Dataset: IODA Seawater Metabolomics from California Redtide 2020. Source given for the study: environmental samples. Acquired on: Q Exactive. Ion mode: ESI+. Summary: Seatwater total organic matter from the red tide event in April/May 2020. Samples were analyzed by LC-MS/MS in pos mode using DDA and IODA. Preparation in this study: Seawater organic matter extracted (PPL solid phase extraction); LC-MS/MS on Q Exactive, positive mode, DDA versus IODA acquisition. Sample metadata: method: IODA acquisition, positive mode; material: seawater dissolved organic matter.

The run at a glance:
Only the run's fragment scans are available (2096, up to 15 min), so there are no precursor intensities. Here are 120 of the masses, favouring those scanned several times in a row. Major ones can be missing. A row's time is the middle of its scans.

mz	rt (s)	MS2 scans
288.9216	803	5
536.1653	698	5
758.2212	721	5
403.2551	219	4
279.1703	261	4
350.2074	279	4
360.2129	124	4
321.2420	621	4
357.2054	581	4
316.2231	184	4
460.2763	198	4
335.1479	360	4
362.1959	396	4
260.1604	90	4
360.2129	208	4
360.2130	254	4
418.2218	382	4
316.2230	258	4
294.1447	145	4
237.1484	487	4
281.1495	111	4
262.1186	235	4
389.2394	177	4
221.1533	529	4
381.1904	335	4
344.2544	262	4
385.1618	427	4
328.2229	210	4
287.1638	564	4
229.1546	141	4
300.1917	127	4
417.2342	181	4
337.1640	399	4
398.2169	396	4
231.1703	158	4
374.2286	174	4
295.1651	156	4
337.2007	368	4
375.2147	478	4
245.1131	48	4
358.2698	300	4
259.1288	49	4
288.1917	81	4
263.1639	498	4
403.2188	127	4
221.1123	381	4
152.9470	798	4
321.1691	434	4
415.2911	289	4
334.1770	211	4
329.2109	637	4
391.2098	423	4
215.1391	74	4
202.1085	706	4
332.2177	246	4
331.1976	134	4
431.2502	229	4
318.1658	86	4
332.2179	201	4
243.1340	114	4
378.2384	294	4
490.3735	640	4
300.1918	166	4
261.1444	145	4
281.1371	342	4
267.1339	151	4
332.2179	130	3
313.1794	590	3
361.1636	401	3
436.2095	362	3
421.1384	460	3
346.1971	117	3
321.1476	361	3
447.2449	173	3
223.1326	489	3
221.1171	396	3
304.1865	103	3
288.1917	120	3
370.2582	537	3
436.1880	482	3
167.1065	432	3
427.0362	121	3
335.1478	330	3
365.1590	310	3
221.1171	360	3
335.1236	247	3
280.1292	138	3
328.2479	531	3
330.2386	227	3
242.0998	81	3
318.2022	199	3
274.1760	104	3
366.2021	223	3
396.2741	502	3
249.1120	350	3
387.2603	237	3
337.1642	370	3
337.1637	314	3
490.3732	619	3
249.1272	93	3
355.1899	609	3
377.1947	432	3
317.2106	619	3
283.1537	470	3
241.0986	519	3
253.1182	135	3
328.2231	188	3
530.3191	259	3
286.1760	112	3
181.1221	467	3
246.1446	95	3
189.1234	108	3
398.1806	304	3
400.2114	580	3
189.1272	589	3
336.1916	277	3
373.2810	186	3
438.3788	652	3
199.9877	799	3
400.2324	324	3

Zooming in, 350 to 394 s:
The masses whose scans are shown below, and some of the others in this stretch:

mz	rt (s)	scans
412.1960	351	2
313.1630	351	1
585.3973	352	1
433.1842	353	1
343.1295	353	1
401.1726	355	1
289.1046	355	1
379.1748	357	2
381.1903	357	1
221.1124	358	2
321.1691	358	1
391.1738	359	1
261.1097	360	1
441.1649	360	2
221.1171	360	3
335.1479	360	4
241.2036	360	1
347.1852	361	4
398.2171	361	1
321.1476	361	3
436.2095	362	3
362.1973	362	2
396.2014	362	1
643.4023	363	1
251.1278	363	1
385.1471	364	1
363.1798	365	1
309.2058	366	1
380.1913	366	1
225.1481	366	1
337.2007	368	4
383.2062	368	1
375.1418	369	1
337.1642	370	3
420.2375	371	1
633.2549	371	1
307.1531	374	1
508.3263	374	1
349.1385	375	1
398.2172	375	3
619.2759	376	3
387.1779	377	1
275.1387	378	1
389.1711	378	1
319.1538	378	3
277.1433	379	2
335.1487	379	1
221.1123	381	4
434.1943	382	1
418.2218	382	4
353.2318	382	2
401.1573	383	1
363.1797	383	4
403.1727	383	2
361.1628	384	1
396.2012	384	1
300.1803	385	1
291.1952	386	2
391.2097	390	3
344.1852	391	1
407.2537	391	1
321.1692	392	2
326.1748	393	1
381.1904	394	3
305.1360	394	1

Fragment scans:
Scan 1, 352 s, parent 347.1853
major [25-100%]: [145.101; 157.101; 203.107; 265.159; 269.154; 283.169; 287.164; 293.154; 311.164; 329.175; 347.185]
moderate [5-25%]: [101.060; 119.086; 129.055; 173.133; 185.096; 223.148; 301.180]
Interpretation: Ion formula C20H27O5+; adduct and structure open.
Peak assignments:
- 101.060 = C5H9O2+
- 119.086 = C9H11+
- 129.055 = C6H9O3+
- 145.101 = C11H13+
- 157.101 = C12H13+
- 173.133 = C13H17+
- 185.096 = C13H13O+
- 203.107 = C13H15O2+
- 223.148 = C17H19+
- 265.159 = C19H21O+
- 269.154 = C18H21O2+ (loss of C2H6O3)
- 283.169 = C19H23O2+ (loss of CH2O2 + H2O)
- 287.164 = C18H23O3+ (loss of C2H4O2)
- 293.154 = C20H21O2+ (loss of 3 H2O)
- 301.180 = C19H25O3+ (loss of CH2O2)
- 311.164 = C20H23O3+ (loss of 2 H2O)
- 329.175 = C20H25O4+ (loss of H2O)
- 347.185 = precursor

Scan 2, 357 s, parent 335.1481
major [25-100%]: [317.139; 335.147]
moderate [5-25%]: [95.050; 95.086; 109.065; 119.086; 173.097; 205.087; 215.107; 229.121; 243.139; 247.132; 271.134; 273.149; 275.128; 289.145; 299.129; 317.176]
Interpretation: Ion formula C18H23O6+; adduct and structure open.
Peak assignments:
- 95.050 = C6H7O+
- 95.086 = C7H11+
- 109.065 = C7H9O+
- 119.086 = C9H11+
- 173.097 = C12H13O+
- 205.087 = C12H13O3+
- 215.107 = C14H15O2+
- 243.139 = C16H19O2+ (loss of C2H4O4)
- 271.134 = C17H19O3+ (loss of CH2O2 + H2O)
- 273.149 = C17H21O3+ (loss of CH2O3)
- 275.128 = C16H19O4+ (loss of C2H4O2)
- 289.145 = C17H21O4+ (loss of CH2O2)
- 299.129 = C18H19O4+ (loss of 2 H2O)
- 317.139 = C18H21O5+ (loss of H2O)
- 335.147 = precursor

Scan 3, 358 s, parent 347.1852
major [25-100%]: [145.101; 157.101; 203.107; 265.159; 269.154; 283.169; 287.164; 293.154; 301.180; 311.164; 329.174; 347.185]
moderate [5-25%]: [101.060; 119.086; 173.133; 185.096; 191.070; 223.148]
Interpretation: Ion formula C20H27O5+; adduct and structure open.
Peak assignments:
- 101.060 = C5H9O2+
- 119.086 = C9H11+
- 145.101 = C11H13+
- 157.101 = C12H13+
- 173.133 = C13H17+
- 185.096 = C13H13O+
- 191.070 = C11H11O3+
- 203.107 = C13H15O2+
- 223.148 = C17H19+
- 265.159 = C19H21O+
- 269.154 = C18H21O2+ (loss of C2H6O3)
- 283.169 = C19H23O2+ (loss of CH2O2 + H2O)
- 287.164 = C18H23O3+ (loss of C2H4O2)
- 293.154 = C20H21O2+ (loss of 3 H2O)
- 301.180 = C19H25O3+ (loss of CH2O2)
- 311.164 = C20H23O3+ (loss of 2 H2O)
- 329.174 = C20H25O4+ (loss of H2O)
- 347.185 = precursor

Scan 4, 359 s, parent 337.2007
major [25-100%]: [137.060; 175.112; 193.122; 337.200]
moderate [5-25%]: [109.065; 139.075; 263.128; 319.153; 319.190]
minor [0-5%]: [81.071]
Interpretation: Ion formula probably C19H29O5+.
Peak assignments:
- 81.071 = C6H9+
- 109.065 = C7H9O+
- 137.060 = C8H9O2+
- 139.075 = C8H11O2+
- 175.112 = C12H15O+
- 193.122 = C12H17O2+
- 263.128 = C15H19O4+ (loss of C4H10O)
- 319.190 = C19H27O4+ (loss of H2O)
- 337.200 = precursor

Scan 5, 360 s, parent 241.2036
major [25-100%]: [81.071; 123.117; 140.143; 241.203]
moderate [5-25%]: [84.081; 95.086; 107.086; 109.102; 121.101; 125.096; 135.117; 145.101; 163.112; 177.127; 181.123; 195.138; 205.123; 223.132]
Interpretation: By mass alone: 140.143 C9H18N+, 84.081 C5H10N+. Commonly read as 84.081 (lysine or pipecolate immonium), though other structures fit.

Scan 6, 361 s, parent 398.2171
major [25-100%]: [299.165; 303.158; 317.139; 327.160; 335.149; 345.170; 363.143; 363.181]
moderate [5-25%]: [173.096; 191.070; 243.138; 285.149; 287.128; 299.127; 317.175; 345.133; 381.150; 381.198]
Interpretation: C20H32NO7+; most likely C20H28O7 as [M+NH4]+. No structure assigned.
Peak assignments:
- 173.096 = C12H13O+
- 191.070 = C11H11O3+
- 285.149 = C18H21O3+
- 287.128 = C17H19O4+
- 299.127 = C18H19O4+
- 299.165 = C19H23O3+
- 303.158 = C18H23O4+
- 317.139 = C18H21O5+
- 317.175 = C19H25O4+
- 327.160 = C20H23O4+
- 335.149 = C18H23O6+
- 345.170 = C20H25O5+ (loss of 2 H2O + NH3)
- 363.181 = C20H27O6+ (loss of H2O + NH3)

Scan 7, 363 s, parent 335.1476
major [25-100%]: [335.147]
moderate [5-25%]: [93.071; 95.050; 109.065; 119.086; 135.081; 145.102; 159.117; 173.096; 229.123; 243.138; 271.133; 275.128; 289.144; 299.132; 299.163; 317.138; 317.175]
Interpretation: Ion formula C18H23O6+; adduct and structure open.
Peak assignments:
- 93.071 = C7H9+
- 95.050 = C6H7O+
- 109.065 = C7H9O+
- 119.086 = C9H11+
- 135.081 = C9H11O+
- 145.102 = C11H13+
- 159.117 = C12H15+
- 173.096 = C12H13O+
- 229.123 = C15H17O2+
- 243.138 = C16H19O2+ (loss of C2H4O4)
- 271.133 = C17H19O3+ (loss of CH2O2 + H2O)
- 275.128 = C16H19O4+ (loss of C2H4O2)
- 289.144 = C17H21O4+ (loss of CH2O2)
- 317.138 = C18H21O5+ (loss of H2O)
- 335.147 = precursor

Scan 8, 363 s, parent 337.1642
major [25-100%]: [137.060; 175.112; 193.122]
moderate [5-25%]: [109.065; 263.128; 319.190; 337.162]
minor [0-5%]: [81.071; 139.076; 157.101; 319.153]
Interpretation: C18H25O6+; most likely C18H24O6 as [M+H]+. No structure assigned.
Peak assignments:
- 81.071 = C6H9+
- 109.065 = C7H9O+
- 137.060 = C8H9O2+
- 139.076 = C8H11O2+
- 157.101 = C12H13+
- 175.112 = C12H15O+
- 193.122 = C12H17O2+
- 263.128 = C15H19O4+ (loss of C3H6O2)
- 319.153 = C18H23O5+ (loss of H2O)
- 337.162 = precursor

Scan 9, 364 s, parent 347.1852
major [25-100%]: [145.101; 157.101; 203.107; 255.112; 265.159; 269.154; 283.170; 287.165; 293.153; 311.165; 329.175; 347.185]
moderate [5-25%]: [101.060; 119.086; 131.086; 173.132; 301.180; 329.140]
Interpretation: Ion formula C20H27O5+; adduct and structure open.
Peak assignments:
- 101.060 = C5H9O2+
- 119.086 = C9H11+
- 131.086 = C10H11+
- 145.101 = C11H13+
- 157.101 = C12H13+
- 173.132 = C13H17+
- 203.107 = C13H15O2+
- 265.159 = C19H21O+
- 269.154 = C18H21O2+ (loss of C2H6O3)
- 283.170 = C19H23O2+ (loss of CH2O2 + H2O)
- 287.165 = C18H23O3+ (loss of C2H4O2)
- 293.153 = C20H21O2+ (loss of 3 H2O)
- 301.180 = C19H25O3+ (loss of CH2O2)
- 311.165 = C20H23O3+ (loss of 2 H2O)
- 329.175 = C20H25O4+ (loss of H2O)
- 347.185 = precursor

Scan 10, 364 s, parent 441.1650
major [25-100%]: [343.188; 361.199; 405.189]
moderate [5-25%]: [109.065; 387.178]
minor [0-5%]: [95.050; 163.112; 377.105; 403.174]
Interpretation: C20H31ClNaO7+; most likely C20H31ClO7 as [M+Na]+. No structure assigned.
Peak assignments:
- 95.050 = C6H7O+
- 109.065 = C7H9O+
- 163.112 = C11H15O+
- 343.188 = C19H28NaO4+ (loss of CH3ClO3)
- 361.199 = C19H30NaO5+ (loss of CHClO2)
- 405.189 = C20H30NaO7+ (loss of HCl)

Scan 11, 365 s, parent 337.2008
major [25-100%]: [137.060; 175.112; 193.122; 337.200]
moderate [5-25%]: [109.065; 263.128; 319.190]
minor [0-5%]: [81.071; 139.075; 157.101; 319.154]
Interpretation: Ion formula probably C19H29O5+.
Peak assignments:
- 81.071 = C6H9+
- 109.065 = C7H9O+
- 137.060 = C8H9O2+
- 139.075 = C8H11O2+
- 157.101 = C12H13+
- 175.112 = C12H15O+
- 193.122 = C12H17O2+
- 263.128 = C15H19O4+ (loss of C4H10O)
- 319.190 = C19H27O4+ (loss of H2O)
- 337.200 = precursor

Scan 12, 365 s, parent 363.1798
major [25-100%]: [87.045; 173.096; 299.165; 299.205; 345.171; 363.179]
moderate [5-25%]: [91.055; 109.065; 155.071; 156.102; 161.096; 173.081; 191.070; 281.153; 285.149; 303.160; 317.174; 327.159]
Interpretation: Ion formula C20H27O6+; adduct and structure open.
Peak assignments:
- 87.045 = C4H7O2+
- 91.055 = C7H7+
- 109.065 = C7H9O+
- 155.071 = C8H11O3+
- 161.096 = C11H13O+
- 173.081 = C8H13O4+
- 173.096 = C12H13O+
- 191.070 = C11H11O3+
- 281.153 = C19H21O2+
- 285.149 = C18H21O3+ (loss of C2H6O3)
- 299.165 = C19H23O3+ (loss of CH2O2 + H2O)
- 303.160 = C18H23O4+ (loss of C2H4O2)
- 317.174 = C19H25O4+ (loss of CH2O2)
- 327.159 = C20H23O4+ (loss of 2 H2O)
- 345.171 = C20H25O5+ (loss of H2O)
- 363.179 = precursor

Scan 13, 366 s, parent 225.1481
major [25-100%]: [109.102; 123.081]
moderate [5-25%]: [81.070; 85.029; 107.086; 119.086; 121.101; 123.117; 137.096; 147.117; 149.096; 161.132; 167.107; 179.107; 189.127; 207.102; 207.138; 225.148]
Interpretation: C13H21O3+; most likely C13H20O3 as [M+H]+. No structure assigned.
Peak assignments:
- 81.070 = C6H9+
- 85.029 = C4H5O2+
- 107.086 = C8H11+
- 109.102 = C8H13+
- 119.086 = C9H11+
- 121.101 = C9H13+
- 123.081 = C8H11O+
- 123.117 = C9H15+
- 137.096 = C9H13O+ (loss of C4H8O2)
- 147.117 = C11H15+ (loss of C2H6O3)
- 149.096 = C10H13O+ (loss of C3H8O2)
- 161.132 = C12H17+ (loss of CH2O2 + H2O)
- 167.107 = C10H15O2+ (loss of C3H6O)
- 179.107 = C11H15O2+ (loss of C2H6O)
- 189.127 = C13H17O+ (loss of 2 H2O)
- 207.138 = C13H19O2+ (loss of H2O)
- 225.148 = precursor

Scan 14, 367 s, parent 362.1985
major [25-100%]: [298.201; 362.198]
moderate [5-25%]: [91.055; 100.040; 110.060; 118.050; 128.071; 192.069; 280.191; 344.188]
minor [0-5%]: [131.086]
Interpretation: Ion formula probably C20H28NO5+.

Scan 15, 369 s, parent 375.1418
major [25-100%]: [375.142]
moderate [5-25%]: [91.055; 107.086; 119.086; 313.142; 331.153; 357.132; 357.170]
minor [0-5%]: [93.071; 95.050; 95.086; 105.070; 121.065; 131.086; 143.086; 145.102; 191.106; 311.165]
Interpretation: Ion formula probably C18H24NaO7+.
Peak assignments:
- 91.055 = C7H7+
- 93.071 = C7H9+
- 95.050 = C6H7O+
- 95.086 = C7H11+
- 105.070 = C8H9+
- 107.086 = C8H11+
- 119.086 = C9H11+
- 121.065 = C8H9O+
- 131.086 = C10H11+
- 143.086 = C11H11+
- 145.102 = C11H13+
- 191.106 = C12H15O2+
- 313.142 = C17H22NaO4+ (loss of CH2O3)
- 331.153 = C17H24NaO5+ (loss of CO2)
- 357.132 = C18H22NaO6+ (loss of H2O)
- 375.142 = precursor

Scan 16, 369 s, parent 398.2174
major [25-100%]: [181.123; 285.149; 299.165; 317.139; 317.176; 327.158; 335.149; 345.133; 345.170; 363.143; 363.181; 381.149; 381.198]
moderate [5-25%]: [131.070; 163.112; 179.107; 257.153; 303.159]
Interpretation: C20H32NO7+; most likely C20H28O7 as [M+NH4]+. No structure assigned.
Peak assignments:
- 131.070 = C6H11O3+
- 163.112 = C11H15O+
- 179.107 = C11H15O2+
- 181.123 = C11H17O2+
- 257.153 = C17H21O2+
- 285.149 = C18H21O3+
- 299.165 = C19H23O3+
- 303.159 = C18H23O4+
- 317.139 = C18H21O5+
- 317.176 = C19H25O4+
- 327.158 = C20H23O4+
- 335.149 = C18H23O6+
- 345.170 = C20H25O5+ (loss of 2 H2O + NH3)
- 363.181 = C20H27O6+ (loss of H2O + NH3)

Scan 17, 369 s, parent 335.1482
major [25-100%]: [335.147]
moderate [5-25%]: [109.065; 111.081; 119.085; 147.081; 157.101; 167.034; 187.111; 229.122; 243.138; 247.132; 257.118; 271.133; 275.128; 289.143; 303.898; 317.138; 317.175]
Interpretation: Precursor loses H2O to 317.138, CH2O2 to 289.143, C2H4O2 to 275.128, CH2O2 + H2O to 271.133. By mass alone: 157.101 C12H13+, 119.085 C9H11+, 111.081 C7H11O+, 109.065 C7H9O+.

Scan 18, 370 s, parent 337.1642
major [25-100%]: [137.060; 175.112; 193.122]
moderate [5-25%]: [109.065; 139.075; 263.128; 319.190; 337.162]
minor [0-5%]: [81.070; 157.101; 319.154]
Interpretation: C18H25O6+; most likely C18H24O6 as [M+H]+. No structure assigned.
Peak assignments:
- 81.070 = C6H9+
- 109.065 = C7H9O+
- 137.060 = C8H9O2+
- 139.075 = C8H11O2+
- 157.101 = C12H13+
- 175.112 = C12H15O+
- 193.122 = C12H17O2+
- 263.128 = C15H19O4+ (loss of C3H6O2)
- 319.154 = C18H23O5+ (loss of H2O)
- 337.162 = precursor

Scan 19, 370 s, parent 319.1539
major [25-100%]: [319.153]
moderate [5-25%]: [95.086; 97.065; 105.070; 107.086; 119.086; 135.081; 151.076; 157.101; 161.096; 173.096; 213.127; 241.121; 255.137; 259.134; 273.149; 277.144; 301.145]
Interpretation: C18H23O5+; most likely C18H22O5 as [M+H]+. No structure assigned.
Peak assignments:
- 95.086 = C7H11+
- 97.065 = C6H9O+
- 105.070 = C8H9+
- 107.086 = C8H11+
- 119.086 = C9H11+
- 135.081 = C9H11O+
- 151.076 = C9H11O2+
- 157.101 = C12H13+
- 161.096 = C11H13O+
- 173.096 = C12H13O+
- 213.127 = C15H17O+
- 259.134 = C16H19O3+ (loss of C2H4O2)
- 273.149 = C17H21O3+ (loss of CH2O2)
- 277.144 = C16H21O4+ (loss of C2H2O)
- 319.153 = precursor

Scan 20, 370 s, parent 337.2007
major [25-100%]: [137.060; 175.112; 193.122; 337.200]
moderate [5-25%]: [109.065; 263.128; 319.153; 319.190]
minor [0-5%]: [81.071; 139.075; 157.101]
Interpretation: Ion formula probably C19H29O5+.
Peak assignments:
- 81.071 = C6H9+
- 109.065 = C7H9O+
- 137.060 = C8H9O2+
- 139.075 = C8H11O2+
- 157.101 = C12H13+
- 175.112 = C12H15O+
- 193.122 = C12H17O2+
- 263.128 = C15H19O4+ (loss of C4H10O)
- 319.190 = C19H27O4+ (loss of H2O)
- 337.200 = precursor

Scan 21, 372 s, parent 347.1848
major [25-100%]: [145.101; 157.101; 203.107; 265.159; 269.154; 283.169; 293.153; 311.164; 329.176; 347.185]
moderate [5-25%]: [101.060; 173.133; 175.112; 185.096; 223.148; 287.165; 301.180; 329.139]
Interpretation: Ion formula C20H27O5+; adduct and structure open.
Peak assignments:
- 101.060 = C5H9O2+
- 145.101 = C11H13+
- 157.101 = C12H13+
- 173.133 = C13H17+
- 175.112 = C12H15O+
- 185.096 = C13H13O+
- 203.107 = C13H15O2+
- 223.148 = C17H19+
- 265.159 = C19H21O+
- 269.154 = C18H21O2+ (loss of C2H6O3)
- 283.169 = C19H23O2+ (loss of CH2O2 + H2O)
- 287.165 = C18H23O3+ (loss of C2H4O2)
- 293.153 = C20H21O2+ (loss of 3 H2O)
- 301.180 = C19H25O3+ (loss of CH2O2)
- 311.164 = C20H23O3+ (loss of 2 H2O)
- 329.176 = C20H25O4+ (loss of H2O)
- 347.185 = precursor

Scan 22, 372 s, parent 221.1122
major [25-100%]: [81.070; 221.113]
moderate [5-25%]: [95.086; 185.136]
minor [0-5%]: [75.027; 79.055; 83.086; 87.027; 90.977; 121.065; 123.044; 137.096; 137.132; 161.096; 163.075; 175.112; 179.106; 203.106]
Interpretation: Ranked ion formulas (unconfirmed): C11H22ClS+, score 0.12. Precursor loses HCl to 185.136. By mass alone: 95.086 C7H11+, 81.070 C6H9+, 79.055 C6H7+.

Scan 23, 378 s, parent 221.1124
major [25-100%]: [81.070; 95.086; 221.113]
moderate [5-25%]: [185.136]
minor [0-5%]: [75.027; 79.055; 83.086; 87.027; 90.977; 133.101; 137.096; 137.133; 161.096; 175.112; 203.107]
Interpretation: Precursor loses HCl to 185.136. By mass alone: 133.101 C10H13+, 95.086 C7H11+, 83.086 C6H11+, 81.070 C6H9+, 79.055 C6H7+.

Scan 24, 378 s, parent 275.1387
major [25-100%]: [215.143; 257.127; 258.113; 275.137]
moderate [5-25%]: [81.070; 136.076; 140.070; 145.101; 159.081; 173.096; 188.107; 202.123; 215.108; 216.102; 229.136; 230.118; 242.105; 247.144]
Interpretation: Precursor loses NH3 to 258.113, CO to 247.144, CH3NO to 230.118. By mass alone: 145.101 C11H13+, 136.076 C8H10NO+, 81.070 C6H9+. Commonly read as 136.076 (tyrosine immonium), though other structures fit.

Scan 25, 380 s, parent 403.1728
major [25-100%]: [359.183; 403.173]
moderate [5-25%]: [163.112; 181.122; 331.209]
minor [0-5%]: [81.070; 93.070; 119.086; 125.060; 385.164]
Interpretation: C20H28NaO7+; most likely C20H28O7 as [M+Na]+. No structure assigned.
Peak assignments:
- 81.070 = C6H9+
- 93.070 = C7H9+
- 119.086 = C9H11+
- 125.060 = C7H9O2+
- 163.112 = C11H15O+
- 181.122 = C11H17O2+
- 359.183 = C19H28NaO5+ (loss of CO2)
- 385.164 = C20H26NaO6+ (loss of H2O)
- 403.173 = precursor

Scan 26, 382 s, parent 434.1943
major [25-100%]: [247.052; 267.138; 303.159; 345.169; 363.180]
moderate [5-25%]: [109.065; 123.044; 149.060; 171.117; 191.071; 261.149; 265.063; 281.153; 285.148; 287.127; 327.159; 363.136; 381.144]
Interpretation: By mass alone: 171.117 C13H15+, 123.044 C7H7O2+, 109.065 C7H9O+.

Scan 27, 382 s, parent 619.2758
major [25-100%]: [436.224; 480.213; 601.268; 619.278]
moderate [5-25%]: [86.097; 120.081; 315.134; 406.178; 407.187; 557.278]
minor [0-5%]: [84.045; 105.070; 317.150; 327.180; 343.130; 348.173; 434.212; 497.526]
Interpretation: C33H39N4O8+; most likely C33H38N4O8 as [M+H]+. No structure assigned. Class: Tetrapyrroles and derivatives.
Peak assignments:
- 84.045 = C4H6NO+
- 86.097 = C5H12N+
- 105.070 = C8H9+
- 120.081 = C8H10N+
- 315.134 = C17H19N2O4+
- 317.150 = C17H21N2O4+
- 327.180 = C17H27O6+
- 343.130 = C18H19N2O5+
- 434.212 = C30H28NO2+
- 436.224 = C25H30N3O4+
- 480.213 = C26H30N3O6+
- 557.278 = C32H37N4O5+ (loss of CH2O3)
- 601.268 = C33H37N4O7+ (loss of H2O)
- 619.278 = precursor

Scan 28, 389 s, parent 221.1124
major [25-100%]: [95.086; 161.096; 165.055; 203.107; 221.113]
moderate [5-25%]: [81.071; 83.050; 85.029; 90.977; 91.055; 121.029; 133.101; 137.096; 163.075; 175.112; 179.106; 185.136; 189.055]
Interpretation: Precursor loses HCl to 185.136. By mass alone: 133.101 C10H13+, 95.086 C7H11+, 91.055 C7H7+, 85.029 C4H5O2+, 83.050 C5H7O+, 81.071 C6H9+.

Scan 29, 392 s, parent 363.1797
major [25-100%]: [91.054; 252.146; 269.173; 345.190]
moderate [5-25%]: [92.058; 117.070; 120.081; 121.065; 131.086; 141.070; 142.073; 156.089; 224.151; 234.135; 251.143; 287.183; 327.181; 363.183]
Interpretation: Ion formula probably C20H27O6+. Much of the strong signal is not assigned to this ion.

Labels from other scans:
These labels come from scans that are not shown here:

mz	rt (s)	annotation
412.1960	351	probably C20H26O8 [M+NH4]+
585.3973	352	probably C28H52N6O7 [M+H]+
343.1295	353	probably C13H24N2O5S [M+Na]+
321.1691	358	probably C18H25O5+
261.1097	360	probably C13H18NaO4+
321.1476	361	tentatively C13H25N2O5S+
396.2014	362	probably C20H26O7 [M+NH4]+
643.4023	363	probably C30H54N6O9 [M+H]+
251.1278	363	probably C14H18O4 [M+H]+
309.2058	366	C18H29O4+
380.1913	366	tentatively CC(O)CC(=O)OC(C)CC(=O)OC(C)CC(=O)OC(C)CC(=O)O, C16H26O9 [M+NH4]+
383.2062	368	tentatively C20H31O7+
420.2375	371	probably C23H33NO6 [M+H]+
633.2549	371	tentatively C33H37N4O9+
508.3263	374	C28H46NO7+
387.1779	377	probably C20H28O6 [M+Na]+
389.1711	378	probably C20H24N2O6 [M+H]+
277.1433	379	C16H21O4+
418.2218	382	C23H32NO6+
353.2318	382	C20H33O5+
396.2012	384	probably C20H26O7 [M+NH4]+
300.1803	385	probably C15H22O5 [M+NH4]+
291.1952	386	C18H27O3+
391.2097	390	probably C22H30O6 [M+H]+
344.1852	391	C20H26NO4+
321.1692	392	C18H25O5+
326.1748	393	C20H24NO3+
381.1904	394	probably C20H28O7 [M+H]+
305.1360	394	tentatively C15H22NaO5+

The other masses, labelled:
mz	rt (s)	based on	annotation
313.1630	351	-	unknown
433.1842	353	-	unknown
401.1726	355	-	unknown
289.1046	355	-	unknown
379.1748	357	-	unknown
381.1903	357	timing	probably [M+H]+ of the molecule that gives 398.2171 (C20H28O7)
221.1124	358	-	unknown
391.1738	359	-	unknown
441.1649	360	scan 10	probably C20H31ClO7 [M+Na]+
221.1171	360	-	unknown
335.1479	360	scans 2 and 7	C18H23O6+
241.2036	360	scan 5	unknown
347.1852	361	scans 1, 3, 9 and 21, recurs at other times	C20H27O5+ (perhaps background, or a peak's tail)
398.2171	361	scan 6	probably C20H28O7 [M+NH4]+
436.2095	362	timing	probably [M+NH4]+ of the molecule that gives 441.1649 (C20H31ClO7)
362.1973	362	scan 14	tentatively C20H28NO5+
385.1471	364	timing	probably [M+Na]+ of the molecule that gives 380.1913 (C16H26O9)
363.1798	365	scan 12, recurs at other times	C20H27O6+ (perhaps background, or a peak's tail)
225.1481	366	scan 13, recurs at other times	probably C13H20O3 [M+H]+ (perhaps background, or a peak's tail)
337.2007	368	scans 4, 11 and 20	tentatively C19H29O5+
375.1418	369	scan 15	tentatively C18H24NaO7+
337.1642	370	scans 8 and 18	probably C18H24O6 [M+H]+
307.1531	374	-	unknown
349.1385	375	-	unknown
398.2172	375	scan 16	probably C20H28O7 [M+NH4]+
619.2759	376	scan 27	probably C33H38N4O8 [M+H]+
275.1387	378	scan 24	unknown
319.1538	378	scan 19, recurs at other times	probably C18H22O5 [M+H]+ (perhaps background, or a peak's tail)
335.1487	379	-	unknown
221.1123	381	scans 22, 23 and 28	unknown
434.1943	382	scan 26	unknown
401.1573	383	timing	probably [M+Na]+ of the molecule that gives 396.2012 (C20H26O7)
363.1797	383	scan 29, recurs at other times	tentatively C20H27O6+ (the spectrum may be mixed) (perhaps background, or a peak's tail)
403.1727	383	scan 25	probably C20H28O7 [M+Na]+
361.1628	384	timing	probably [M+H-H2O]+ of the molecule that gives 396.2012 (C20H26O7)
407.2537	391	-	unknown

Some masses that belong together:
- At 360 s, 2 masses probably come from one molecule, C20H31ClO7: 441.1649 [M+Na]+ and 436.2095 [M+NH4]+.
- At 361 s, 2 masses probably come from one molecule, C20H28O7: 398.2171 [M+NH4]+ and 381.1903 [M+H]+.
- At 366 s, 2 masses probably come from one molecule, tentatively CC(O)CC(=O)OC(C)CC(=O)OC(C)CC(=O)OC(C)CC(=O)O (C16H26O9): 380.1913 [M+NH4]+ and 385.1471 [M+Na]+.
- At 384 s, 3 masses probably come from one molecule, C20H26O7: 396.2012 [M+NH4]+, 401.1573 [M+Na]+ and 361.1628 [M+H-H2O]+.